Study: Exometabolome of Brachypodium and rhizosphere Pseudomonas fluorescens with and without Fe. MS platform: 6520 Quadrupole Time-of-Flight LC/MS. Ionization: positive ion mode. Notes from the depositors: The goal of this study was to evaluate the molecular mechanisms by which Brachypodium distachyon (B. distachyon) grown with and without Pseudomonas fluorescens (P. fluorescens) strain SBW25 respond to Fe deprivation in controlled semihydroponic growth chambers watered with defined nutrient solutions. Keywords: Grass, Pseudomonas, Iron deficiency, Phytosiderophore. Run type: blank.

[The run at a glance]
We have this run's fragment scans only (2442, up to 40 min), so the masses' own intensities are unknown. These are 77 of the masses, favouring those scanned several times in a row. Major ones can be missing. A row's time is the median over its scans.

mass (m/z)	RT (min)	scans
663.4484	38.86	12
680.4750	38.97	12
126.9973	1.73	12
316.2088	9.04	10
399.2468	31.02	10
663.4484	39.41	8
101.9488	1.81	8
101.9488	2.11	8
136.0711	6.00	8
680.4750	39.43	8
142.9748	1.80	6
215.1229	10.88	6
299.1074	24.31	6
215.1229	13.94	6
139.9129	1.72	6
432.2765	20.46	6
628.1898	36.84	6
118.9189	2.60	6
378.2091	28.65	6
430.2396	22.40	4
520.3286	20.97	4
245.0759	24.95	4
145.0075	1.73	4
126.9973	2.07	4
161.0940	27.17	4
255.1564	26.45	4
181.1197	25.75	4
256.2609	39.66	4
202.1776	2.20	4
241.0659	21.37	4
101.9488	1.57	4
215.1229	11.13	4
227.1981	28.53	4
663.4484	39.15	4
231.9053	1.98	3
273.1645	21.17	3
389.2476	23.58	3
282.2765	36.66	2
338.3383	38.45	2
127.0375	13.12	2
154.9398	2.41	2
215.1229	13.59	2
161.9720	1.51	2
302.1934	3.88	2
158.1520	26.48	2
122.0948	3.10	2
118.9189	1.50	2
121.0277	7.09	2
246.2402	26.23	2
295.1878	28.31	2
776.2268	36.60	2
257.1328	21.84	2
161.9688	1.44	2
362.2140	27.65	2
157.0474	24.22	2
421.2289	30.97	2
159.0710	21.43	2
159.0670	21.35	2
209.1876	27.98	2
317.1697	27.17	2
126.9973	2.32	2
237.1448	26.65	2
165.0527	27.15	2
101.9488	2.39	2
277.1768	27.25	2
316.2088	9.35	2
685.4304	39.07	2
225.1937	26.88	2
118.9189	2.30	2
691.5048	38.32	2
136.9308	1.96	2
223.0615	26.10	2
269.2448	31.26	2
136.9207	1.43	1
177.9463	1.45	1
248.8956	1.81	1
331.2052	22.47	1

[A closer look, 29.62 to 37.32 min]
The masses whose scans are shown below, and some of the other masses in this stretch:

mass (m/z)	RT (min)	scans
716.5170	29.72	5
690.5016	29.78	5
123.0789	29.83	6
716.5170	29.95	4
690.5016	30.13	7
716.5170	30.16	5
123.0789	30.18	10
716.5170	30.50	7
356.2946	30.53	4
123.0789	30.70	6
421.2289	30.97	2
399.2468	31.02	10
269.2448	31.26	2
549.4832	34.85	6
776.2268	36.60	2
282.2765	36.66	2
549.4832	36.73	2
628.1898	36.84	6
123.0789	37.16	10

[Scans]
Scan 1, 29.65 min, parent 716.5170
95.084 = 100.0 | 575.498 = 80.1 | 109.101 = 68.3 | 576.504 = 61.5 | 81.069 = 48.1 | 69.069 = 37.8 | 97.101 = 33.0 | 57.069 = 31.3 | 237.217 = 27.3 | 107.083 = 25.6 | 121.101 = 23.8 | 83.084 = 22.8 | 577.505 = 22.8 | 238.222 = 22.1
PE 34:2, C39H74NO8P, [M+H]+; phosphatidylethanolamine by its class-specific fragments. Sum composition; the individual chains are not resolved.
Assigned peaks:
- 57.069 = C4H9+
- 69.069 = C5H9+
- 81.069 = C6H9+
- 95.084 = C7H11+
- 97.101 = C7H13+
- 109.101 = C8H13+
- 121.101 = C9H13+
- 575.498 = C37H67O4+
- 576.504 = C33H71NO4P+

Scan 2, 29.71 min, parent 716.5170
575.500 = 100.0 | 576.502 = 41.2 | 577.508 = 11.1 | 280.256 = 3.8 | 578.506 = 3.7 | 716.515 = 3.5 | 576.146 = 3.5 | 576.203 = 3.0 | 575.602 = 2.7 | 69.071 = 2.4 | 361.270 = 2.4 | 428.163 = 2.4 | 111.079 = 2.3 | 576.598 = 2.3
Lipid: PE 34:2 (C39H74NO8P, [M+H]+).
Assigned peaks:
- 575.500 = C37H67O4+
- 716.515 = precursor

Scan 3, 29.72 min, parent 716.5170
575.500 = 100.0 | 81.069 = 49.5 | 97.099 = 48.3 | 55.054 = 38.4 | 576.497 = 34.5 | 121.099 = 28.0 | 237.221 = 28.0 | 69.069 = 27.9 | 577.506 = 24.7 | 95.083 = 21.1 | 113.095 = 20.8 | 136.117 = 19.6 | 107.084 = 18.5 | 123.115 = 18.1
Level 3: PE 34:2 | C39H74NO8P | [M+H]+.
Assigned peaks:
- 55.054 = C4H7+
- 69.069 = C5H9+
- 81.069 = C6H9+
- 107.084 = C8H11+
- 113.095 = C7H13O+
- 121.099 = C9H13+
- 575.500 = C37H67O4+
- 576.497 = C36H66NO4+

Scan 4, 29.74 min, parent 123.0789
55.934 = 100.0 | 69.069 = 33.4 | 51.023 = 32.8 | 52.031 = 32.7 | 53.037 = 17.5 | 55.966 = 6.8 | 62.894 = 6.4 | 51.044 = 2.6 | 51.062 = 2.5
Composition C8H11O+; not identified further. This scan alone may not settle the call. Much of the strong signal is not assigned to this ion.

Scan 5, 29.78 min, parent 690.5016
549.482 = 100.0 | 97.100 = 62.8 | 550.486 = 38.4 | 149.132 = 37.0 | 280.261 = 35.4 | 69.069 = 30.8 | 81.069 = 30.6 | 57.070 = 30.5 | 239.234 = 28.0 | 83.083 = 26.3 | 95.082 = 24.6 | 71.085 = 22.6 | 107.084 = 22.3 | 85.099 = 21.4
Level 3: PE 32:1 | C37H72NO8P | [M+H]+.
Assigned peaks:
- 57.070 = C4H9+
- 69.069 = C5H9+
- 71.085 = C5H11+
- 81.069 = C6H9+
- 97.100 = C7H13+
- 107.084 = C8H11+
- 149.132 = C11H17+
- 239.234 = C16H31O+
- 280.261 = C18H34NO+
- 549.482 = C35H65O4+

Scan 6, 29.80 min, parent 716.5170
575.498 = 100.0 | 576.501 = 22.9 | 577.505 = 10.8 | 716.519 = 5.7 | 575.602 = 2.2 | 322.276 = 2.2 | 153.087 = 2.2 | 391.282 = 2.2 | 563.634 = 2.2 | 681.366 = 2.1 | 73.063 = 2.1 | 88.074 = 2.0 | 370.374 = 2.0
Lipid: PE 34:2 (C39H74NO8P, [M+H]+).
Assigned peaks:
- 575.498 = C37H67O4+
- 716.519 = precursor

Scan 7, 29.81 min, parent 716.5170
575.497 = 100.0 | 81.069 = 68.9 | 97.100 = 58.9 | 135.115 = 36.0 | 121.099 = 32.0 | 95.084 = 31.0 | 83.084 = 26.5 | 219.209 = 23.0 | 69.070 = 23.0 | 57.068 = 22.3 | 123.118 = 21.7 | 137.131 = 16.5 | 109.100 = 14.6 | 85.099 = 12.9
Fragments are those of a phosphatidylethanolamine. Mass fits PE 34:2, C39H74NO8P, as [M+H]+.
Assigned peaks:
- 69.070 = C5H9+
- 81.069 = C6H9+
- 83.084 = C6H11+
- 85.099 = C6H13+
- 95.084 = C7H11+
- 97.100 = C7H13+
- 109.100 = C8H13+
- 135.115 = C10H15+
- 137.131 = C10H17+
- 219.209 = C16H27+
- 575.497 = C37H67O4+

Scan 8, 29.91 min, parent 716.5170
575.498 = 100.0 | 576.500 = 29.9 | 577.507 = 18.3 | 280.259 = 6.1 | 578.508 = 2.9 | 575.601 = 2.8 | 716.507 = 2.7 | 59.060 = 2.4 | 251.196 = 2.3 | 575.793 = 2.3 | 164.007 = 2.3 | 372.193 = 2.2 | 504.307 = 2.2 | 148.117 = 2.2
Fragments are those of a phosphatidylethanolamine. Mass fits PE 34:2, C39H74NO8P, as [M+H]+. Only the total of carbons and double bonds is known.
Assigned peaks:
- 575.498 = C37H67O4+

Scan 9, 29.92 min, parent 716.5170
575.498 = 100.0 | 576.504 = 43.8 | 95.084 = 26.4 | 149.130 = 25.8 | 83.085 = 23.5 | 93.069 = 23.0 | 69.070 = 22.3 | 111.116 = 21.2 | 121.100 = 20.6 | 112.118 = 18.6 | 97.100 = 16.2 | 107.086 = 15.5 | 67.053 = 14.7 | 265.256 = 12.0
Level 3: PE 34:2 | C39H74NO8P | [M+H]+.
Assigned peaks:
- 69.070 = C5H9+
- 83.085 = C6H11+
- 93.069 = C7H9+
- 95.084 = C7H11+
- 97.100 = C7H13+
- 111.116 = C8H15+
- 121.100 = C9H13+
- 575.498 = C37H67O4+

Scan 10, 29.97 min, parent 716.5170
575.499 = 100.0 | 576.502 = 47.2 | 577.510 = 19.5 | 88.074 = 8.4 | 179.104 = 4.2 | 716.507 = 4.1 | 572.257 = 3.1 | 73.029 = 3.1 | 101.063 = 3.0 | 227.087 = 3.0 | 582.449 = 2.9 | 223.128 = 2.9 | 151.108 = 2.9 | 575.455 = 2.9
phosphatidylethanolamine; PE 34:2; C39H74NO8P; [M+H]+. Only the total of carbons and double bonds is known.
Assigned peaks:
- 179.104 = C11H15O2+
- 575.499 = C37H67O4+

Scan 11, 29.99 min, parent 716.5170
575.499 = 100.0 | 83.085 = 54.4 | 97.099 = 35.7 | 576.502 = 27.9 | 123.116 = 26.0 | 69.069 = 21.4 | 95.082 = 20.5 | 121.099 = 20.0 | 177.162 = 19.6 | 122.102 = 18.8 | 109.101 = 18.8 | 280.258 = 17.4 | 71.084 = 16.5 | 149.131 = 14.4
Lipid: PE 34:2 (C39H74NO8P, [M+H]+).
Assigned peaks:
- 69.069 = C5H9+
- 71.084 = C5H11+
- 83.085 = C6H11+
- 97.099 = C7H13+
- 109.101 = C8H13+
- 123.116 = C9H15+
- 149.131 = C11H17+
- 177.162 = C13H21+
- 575.499 = C37H67O4+

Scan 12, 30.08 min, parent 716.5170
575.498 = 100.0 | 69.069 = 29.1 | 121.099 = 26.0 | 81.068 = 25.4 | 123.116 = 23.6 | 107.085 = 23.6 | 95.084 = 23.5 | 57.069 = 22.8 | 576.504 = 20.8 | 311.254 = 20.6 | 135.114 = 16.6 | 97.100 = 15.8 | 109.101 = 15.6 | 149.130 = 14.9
Fragments are those of a phosphatidylethanolamine. Mass fits PE 34:2, C39H74NO8P, as [M+H]+.
Assigned peaks:
- 57.069 = C4H9+
- 69.069 = C5H9+
- 81.068 = C6H9+
- 95.084 = C7H11+
- 97.100 = C7H13+
- 107.085 = C8H11+
- 109.101 = C8H13+
- 121.099 = C9H13+
- 123.116 = C9H15+
- 311.254 = C19H35O3+
- 575.498 = C37H67O4+

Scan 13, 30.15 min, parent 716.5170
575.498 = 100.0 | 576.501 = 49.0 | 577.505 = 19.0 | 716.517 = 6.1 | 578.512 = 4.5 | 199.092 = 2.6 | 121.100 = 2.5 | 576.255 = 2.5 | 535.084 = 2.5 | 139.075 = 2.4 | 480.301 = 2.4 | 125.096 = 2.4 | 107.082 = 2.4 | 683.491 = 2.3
Level 3: PE 34:2 | C39H74NO8P | [M+H]+.
Assigned peaks:
- 575.498 = C37H67O4+
- 578.512 = C36H68NO4+
- 716.517 = precursor

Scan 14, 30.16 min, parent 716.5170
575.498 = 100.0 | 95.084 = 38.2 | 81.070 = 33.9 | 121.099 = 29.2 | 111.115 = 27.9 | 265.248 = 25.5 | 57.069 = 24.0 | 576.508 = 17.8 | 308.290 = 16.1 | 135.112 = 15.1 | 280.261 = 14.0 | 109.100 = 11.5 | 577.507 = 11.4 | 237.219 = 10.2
phosphatidylethanolamine; PE 34:2; C39H74NO8P; [M+H]+. Sum composition; the individual chains are not resolved.
Assigned peaks:
- 57.069 = C4H9+
- 81.070 = C6H9+
- 95.084 = C7H11+
- 109.100 = C8H13+
- 111.115 = C8H15+
- 121.099 = C9H13+
- 237.219 = C16H29O+
- 280.261 = C18H34NO+
- 308.290 = C20H38NO+
- 575.498 = C37H67O4+
- 576.508 = C33H71NO4P+

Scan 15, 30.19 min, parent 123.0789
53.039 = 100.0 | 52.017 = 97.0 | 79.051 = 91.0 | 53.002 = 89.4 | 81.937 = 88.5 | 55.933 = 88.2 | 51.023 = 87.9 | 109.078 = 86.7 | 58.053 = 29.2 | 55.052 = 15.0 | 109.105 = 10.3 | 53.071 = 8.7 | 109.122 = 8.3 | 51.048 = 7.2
C8H11O+; most likely C8H10O as [M+H]+. No structure assigned. Much of the strong signal is not assigned to this ion.

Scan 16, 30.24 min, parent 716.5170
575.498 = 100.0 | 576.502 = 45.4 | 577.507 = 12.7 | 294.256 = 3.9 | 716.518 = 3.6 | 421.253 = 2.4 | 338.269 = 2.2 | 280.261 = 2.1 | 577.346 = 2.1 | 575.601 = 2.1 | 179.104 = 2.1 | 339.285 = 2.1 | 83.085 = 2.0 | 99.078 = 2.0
Lipid: PE 34:2 (C39H74NO8P, [M+H]+).
Assigned peaks:
- 575.498 = C37H67O4+
- 716.518 = precursor

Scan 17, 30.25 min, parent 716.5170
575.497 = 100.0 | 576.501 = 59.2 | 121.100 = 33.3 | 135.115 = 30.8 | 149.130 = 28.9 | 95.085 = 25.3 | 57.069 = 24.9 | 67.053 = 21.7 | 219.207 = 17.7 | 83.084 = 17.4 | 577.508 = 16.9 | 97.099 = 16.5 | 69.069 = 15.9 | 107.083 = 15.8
[M+H]+ of PE 34:2, C39H74NO8P (rule-based lipid annotation).
Assigned peaks:
- 57.069 = C4H9+
- 67.053 = C5H7+
- 69.069 = C5H9+
- 83.084 = C6H11+
- 95.085 = C7H11+
- 97.099 = C7H13+
- 121.100 = C9H13+
- 135.115 = C10H15+
- 575.497 = C37H67O4+

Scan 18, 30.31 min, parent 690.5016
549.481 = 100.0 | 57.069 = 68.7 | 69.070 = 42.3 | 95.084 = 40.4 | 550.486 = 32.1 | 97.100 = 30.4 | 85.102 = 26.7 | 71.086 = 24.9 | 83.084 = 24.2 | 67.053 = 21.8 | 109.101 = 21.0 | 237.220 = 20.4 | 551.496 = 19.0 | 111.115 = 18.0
Lipid: PE 32:1 (C37H72NO8P, [M+H]+). Sum composition; the individual chains are not resolved.
Assigned peaks:
- 57.069 = C4H9+
- 67.053 = C5H7+
- 69.070 = C5H9+
- 83.084 = C6H11+
- 95.084 = C7H11+
- 97.100 = C7H13+
- 109.101 = C8H13+
- 111.115 = C8H15+
- 237.220 = C16H29O+
- 549.481 = C35H65O4+
- 551.496 = C35H67O4+

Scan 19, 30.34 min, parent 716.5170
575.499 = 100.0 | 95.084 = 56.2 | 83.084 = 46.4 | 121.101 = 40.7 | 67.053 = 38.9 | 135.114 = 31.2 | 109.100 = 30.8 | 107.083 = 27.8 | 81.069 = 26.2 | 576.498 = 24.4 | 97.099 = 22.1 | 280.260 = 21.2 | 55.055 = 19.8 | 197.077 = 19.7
Fragments are those of a phosphatidylethanolamine. Mass fits PE 34:2, C39H74NO8P, as [M+H]+.
Assigned peaks:
- 55.055 = C4H7+
- 67.053 = C5H7+
- 81.069 = C6H9+
- 83.084 = C6H11+
- 95.084 = C7H11+
- 97.099 = C7H13+
- 109.100 = C8H13+
- 121.101 = C9H13+
- 280.260 = C18H34NO+
- 575.499 = C37H67O4+

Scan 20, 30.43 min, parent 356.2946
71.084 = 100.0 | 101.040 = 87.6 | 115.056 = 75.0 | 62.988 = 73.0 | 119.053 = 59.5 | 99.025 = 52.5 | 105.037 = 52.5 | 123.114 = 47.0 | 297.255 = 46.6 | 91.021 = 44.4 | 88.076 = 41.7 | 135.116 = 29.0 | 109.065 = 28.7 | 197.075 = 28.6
Low-mass fragments fit 135.116 C10H15+, 109.065 C7H9O+, 88.076 C4H10NO+, 71.084 C5H11+. No formula scored well. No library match.

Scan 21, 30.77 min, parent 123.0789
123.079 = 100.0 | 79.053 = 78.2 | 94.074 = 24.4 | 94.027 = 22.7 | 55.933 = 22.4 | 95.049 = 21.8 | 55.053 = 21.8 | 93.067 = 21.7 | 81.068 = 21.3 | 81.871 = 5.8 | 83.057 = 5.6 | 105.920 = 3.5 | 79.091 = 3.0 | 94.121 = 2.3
Best ion formula, uncertain: C8H11O+. (p = 0.68).
Assigned peaks:
- 55.053 = C4H7+ (C4H4O lost)
- 79.053 = C6H7+ (C2H4O lost)
- 95.049 = C6H7O+ (C2H4 lost)
- 123.079 = precursor

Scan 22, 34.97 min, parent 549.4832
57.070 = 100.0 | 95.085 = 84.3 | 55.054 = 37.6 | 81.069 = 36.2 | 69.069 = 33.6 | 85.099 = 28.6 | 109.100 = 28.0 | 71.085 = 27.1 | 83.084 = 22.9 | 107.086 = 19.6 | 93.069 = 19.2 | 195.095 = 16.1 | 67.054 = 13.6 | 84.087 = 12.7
Best ion formula, uncertain: C35H65O4+. (p = 0.85). Class: Glycerolipids.
Assigned peaks:
- 55.054 = C4H7+
- 57.070 = C4H9+
- 67.054 = C5H7+
- 69.069 = C5H9+
- 71.085 = C5H11+
- 81.069 = C6H9+
- 83.084 = C6H11+
- 93.069 = C7H9+
- 95.085 = C7H11+
- 109.100 = C8H13+

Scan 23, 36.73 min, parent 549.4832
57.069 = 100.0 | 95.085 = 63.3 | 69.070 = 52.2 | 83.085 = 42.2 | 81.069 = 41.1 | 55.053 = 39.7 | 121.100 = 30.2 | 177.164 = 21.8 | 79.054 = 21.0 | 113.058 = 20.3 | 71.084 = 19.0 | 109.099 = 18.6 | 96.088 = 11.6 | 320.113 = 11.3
Best ion formula, uncertain: C35H65O4+. This scan alone may not settle the call. (p = 0.79).
Assigned peaks:
- 55.053 = C4H7+
- 57.069 = C4H9+
- 69.070 = C5H9+
- 79.054 = C6H7+
- 81.069 = C6H9+
- 83.085 = C6H11+
- 95.085 = C7H11+
- 109.099 = C8H13+
- 113.058 = C6H9O2+
- 121.100 = C9H13+

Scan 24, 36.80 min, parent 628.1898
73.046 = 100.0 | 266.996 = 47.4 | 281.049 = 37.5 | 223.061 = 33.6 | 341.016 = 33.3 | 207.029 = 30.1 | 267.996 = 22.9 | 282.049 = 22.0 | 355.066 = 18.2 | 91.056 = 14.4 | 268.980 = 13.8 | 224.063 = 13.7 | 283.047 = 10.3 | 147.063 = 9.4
No formula scored well. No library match.

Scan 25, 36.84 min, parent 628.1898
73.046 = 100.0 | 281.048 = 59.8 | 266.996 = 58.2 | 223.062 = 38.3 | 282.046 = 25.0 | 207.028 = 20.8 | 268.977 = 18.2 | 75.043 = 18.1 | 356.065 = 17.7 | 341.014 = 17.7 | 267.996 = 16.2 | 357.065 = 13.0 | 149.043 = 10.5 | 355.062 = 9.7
Likely siloxane background ion. (p = 0.95)

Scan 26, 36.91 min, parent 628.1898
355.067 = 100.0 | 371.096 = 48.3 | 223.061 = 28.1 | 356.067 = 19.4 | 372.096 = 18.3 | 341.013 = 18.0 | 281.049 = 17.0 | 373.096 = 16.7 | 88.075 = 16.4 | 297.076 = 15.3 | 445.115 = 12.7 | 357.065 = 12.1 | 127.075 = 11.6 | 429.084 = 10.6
Low-mass fragments fit 127.075 C7H11O2+, 88.075 C4H10NO+. No formula scored well. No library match.

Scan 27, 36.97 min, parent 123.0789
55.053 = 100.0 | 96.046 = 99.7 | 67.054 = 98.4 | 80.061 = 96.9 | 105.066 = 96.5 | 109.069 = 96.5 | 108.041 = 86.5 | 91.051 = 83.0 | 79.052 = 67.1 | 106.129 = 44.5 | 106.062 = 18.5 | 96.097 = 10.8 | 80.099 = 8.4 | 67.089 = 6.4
Low-mass fragments fit 67.054 C5H7+, 55.053 C4H7+. No formula scored well. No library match.

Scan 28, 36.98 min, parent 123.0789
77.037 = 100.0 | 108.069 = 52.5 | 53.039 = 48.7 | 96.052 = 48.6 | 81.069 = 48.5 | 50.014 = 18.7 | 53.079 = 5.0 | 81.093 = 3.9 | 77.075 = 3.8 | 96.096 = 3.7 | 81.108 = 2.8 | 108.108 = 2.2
C8H11O+; most likely C8H10O as [M+H]+. No structure assigned. (p = 0.82).
Assigned peaks:
- 50.014 = C4H2+•
- 53.039 = C4H5+ (C4H6O lost)
- 77.037 = C6H5+ (C2H6O lost)
- 81.069 = C6H9+ (C2H2O lost)
Chance of each structure for C8H10O [M+H]+:
- Ethyl phenyl ether, CCOc1ccccc1 23%
- 3,4-Xylenol, Cc1ccc(O)cc1C 11%
- tricyclo[4.2.0.02,8]octan-4-one, O=C1CC2CC3C(C1)C23 7%
- something else 59%

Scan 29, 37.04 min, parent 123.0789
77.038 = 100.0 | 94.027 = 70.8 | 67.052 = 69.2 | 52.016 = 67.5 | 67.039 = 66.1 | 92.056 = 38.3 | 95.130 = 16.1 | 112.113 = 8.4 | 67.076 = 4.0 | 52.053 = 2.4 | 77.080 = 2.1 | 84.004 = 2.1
Best ion formula, uncertain: C8H11O+. Much of the strong signal is not assigned to this ion.

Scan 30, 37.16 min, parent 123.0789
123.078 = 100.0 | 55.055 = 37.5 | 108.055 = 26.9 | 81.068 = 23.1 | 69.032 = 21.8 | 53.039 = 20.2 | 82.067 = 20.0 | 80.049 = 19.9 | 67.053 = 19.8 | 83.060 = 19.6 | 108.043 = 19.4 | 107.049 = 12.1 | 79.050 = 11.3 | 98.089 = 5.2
Losses from the precursor: C2H2O to 81.068. Low-mass fragments fit 107.049 C7H7O+, 83.060 C4H7N2+, 80.049 C5H6N+, 67.053 C5H7+, 55.055 C4H7+, 53.039 C4H5+. No formula scored well. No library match.

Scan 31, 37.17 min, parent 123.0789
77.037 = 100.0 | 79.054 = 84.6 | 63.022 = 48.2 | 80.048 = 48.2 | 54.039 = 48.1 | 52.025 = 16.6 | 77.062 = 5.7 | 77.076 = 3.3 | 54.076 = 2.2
C8H11O+; most likely C8H10O as [M+H]+. No structure assigned. Much of the strong signal is not assigned to this ion.

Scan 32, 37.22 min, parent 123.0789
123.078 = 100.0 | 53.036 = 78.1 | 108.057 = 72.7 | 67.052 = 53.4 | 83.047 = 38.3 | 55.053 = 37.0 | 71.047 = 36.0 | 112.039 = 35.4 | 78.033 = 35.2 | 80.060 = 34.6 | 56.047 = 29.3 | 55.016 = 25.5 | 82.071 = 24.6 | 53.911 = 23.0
Composition C8H11O+; not identified further. This scan alone may not settle the call. Much of the strong signal is not assigned to this ion.

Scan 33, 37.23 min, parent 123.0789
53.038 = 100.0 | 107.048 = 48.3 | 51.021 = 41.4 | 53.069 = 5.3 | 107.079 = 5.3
C8H11O+; most likely C8H10O as [M+H]+. No structure assigned. (p = 0.83).
Assigned peaks:
- 53.038 = C4H5+ (C4H6O lost)
- 107.048 = C7H7O+ (CH4 lost)
Chance of each structure for C8H10O [M+H]+:
- 3,4-Xylenol, Cc1ccc(O)cc1C 39%
- 2-Ethylphenol, CCc1ccccc1O 5%
- 2,6-Xylenol, Cc1cccc(C)c1O 4%
- 3-Ethylphenol, CCc1cccc(O)c1 4%
- something else 48%

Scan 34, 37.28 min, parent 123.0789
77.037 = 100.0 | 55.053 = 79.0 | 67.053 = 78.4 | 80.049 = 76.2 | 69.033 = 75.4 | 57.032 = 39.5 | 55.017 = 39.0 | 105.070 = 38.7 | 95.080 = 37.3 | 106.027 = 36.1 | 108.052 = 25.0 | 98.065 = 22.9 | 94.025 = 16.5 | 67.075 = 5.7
Losses from the precursor: C2H6O to 77.037, C5H8 to 55.017. Candidate ion formulas, none certain: C8H11O+, score 0.89. Under C8H11O+: fragment formulas: 105.070 C8H9+, 77.037 C6H5+, 69.033 C4H5O+, 67.053 C5H7+, 57.032 C3H5O+, 55.053 C4H7+, 55.017 C3H3O+. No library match.

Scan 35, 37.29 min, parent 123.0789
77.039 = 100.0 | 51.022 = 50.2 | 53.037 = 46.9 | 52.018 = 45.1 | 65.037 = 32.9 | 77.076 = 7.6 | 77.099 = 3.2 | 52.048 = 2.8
C8H11O+; most likely C8H10O as [M+H]+. No structure assigned. This scan alone may not settle the call. (p = 0.83).
Assigned peaks:
- 51.022 = C4H3+ (C4H8O lost)
- 77.039 = C6H5+ (C2H6O lost)
Chance of each structure for C8H10O [M+H]+:
- 3-Methylanisole, COc1cccc(C)c1 9%
- Ethyl phenyl ether, CCOc1ccccc1 7%
- 2-Methylanisole, COc1ccccc1C 6%
- 2-Phenylethanol, OCCc1ccccc1 4%
- something else 74%

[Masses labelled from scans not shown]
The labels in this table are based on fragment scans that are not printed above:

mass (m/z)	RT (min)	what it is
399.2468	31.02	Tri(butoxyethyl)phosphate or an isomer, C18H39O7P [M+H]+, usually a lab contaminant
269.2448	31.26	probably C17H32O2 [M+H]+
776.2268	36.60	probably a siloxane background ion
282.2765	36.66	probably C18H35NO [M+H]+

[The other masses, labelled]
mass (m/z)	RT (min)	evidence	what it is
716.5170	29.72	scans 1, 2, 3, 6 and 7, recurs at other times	PE 34:2, C39H74NO8P [M+H]+ (perhaps background, or a peak's tail)
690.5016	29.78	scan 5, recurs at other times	PE 32:1, C37H72NO8P [M+H]+ (perhaps background, or a peak's tail)
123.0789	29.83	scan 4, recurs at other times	probably C8H11O+ (the spectrum may be mixed) (perhaps background, or a peak's tail)
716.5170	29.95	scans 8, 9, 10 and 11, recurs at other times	PE 34:2, C39H74NO8P [M+H]+ (perhaps background, or a peak's tail)
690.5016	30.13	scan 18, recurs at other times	PE 32:1, C37H72NO8P [M+H]+ (perhaps background, or a peak's tail)
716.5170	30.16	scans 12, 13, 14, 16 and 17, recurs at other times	PE 34:2, C39H74NO8P [M+H]+ (perhaps background, or a peak's tail)
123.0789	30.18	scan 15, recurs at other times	probably C8H10O [M+H]+ (the spectrum may be mixed) (perhaps background, or a peak's tail)
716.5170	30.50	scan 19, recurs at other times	PE 34:2, C39H74NO8P [M+H]+ (perhaps background, or a peak's tail)
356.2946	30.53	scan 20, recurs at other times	not assigned (perhaps background, or a peak's tail)
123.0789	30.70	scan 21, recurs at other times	tentatively C8H11O+ (perhaps background, or a peak's tail)
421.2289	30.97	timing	probably [M+Na]+ of the molecule that gives 399.2468 (Tri(butoxyethyl)phosphate or an isomer), usually a lab contaminant
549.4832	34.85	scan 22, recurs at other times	tentatively C35H65O4+ (perhaps background, or a peak's tail)
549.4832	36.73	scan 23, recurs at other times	tentatively C35H65O4+ (perhaps background, or a peak's tail)
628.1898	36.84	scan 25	probably a siloxane background ion
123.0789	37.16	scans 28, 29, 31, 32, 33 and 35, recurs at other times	probably C8H10O [M+H]+ (perhaps background, or a peak's tail)

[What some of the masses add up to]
- At 31.02 min, 2 masses probably come from one molecule, Tri(butoxyethyl)phosphate or an isomer (C18H39O7P), usually a lab contaminant: 399.2468 [M+H]+ and 421.2289 [M+Na]+.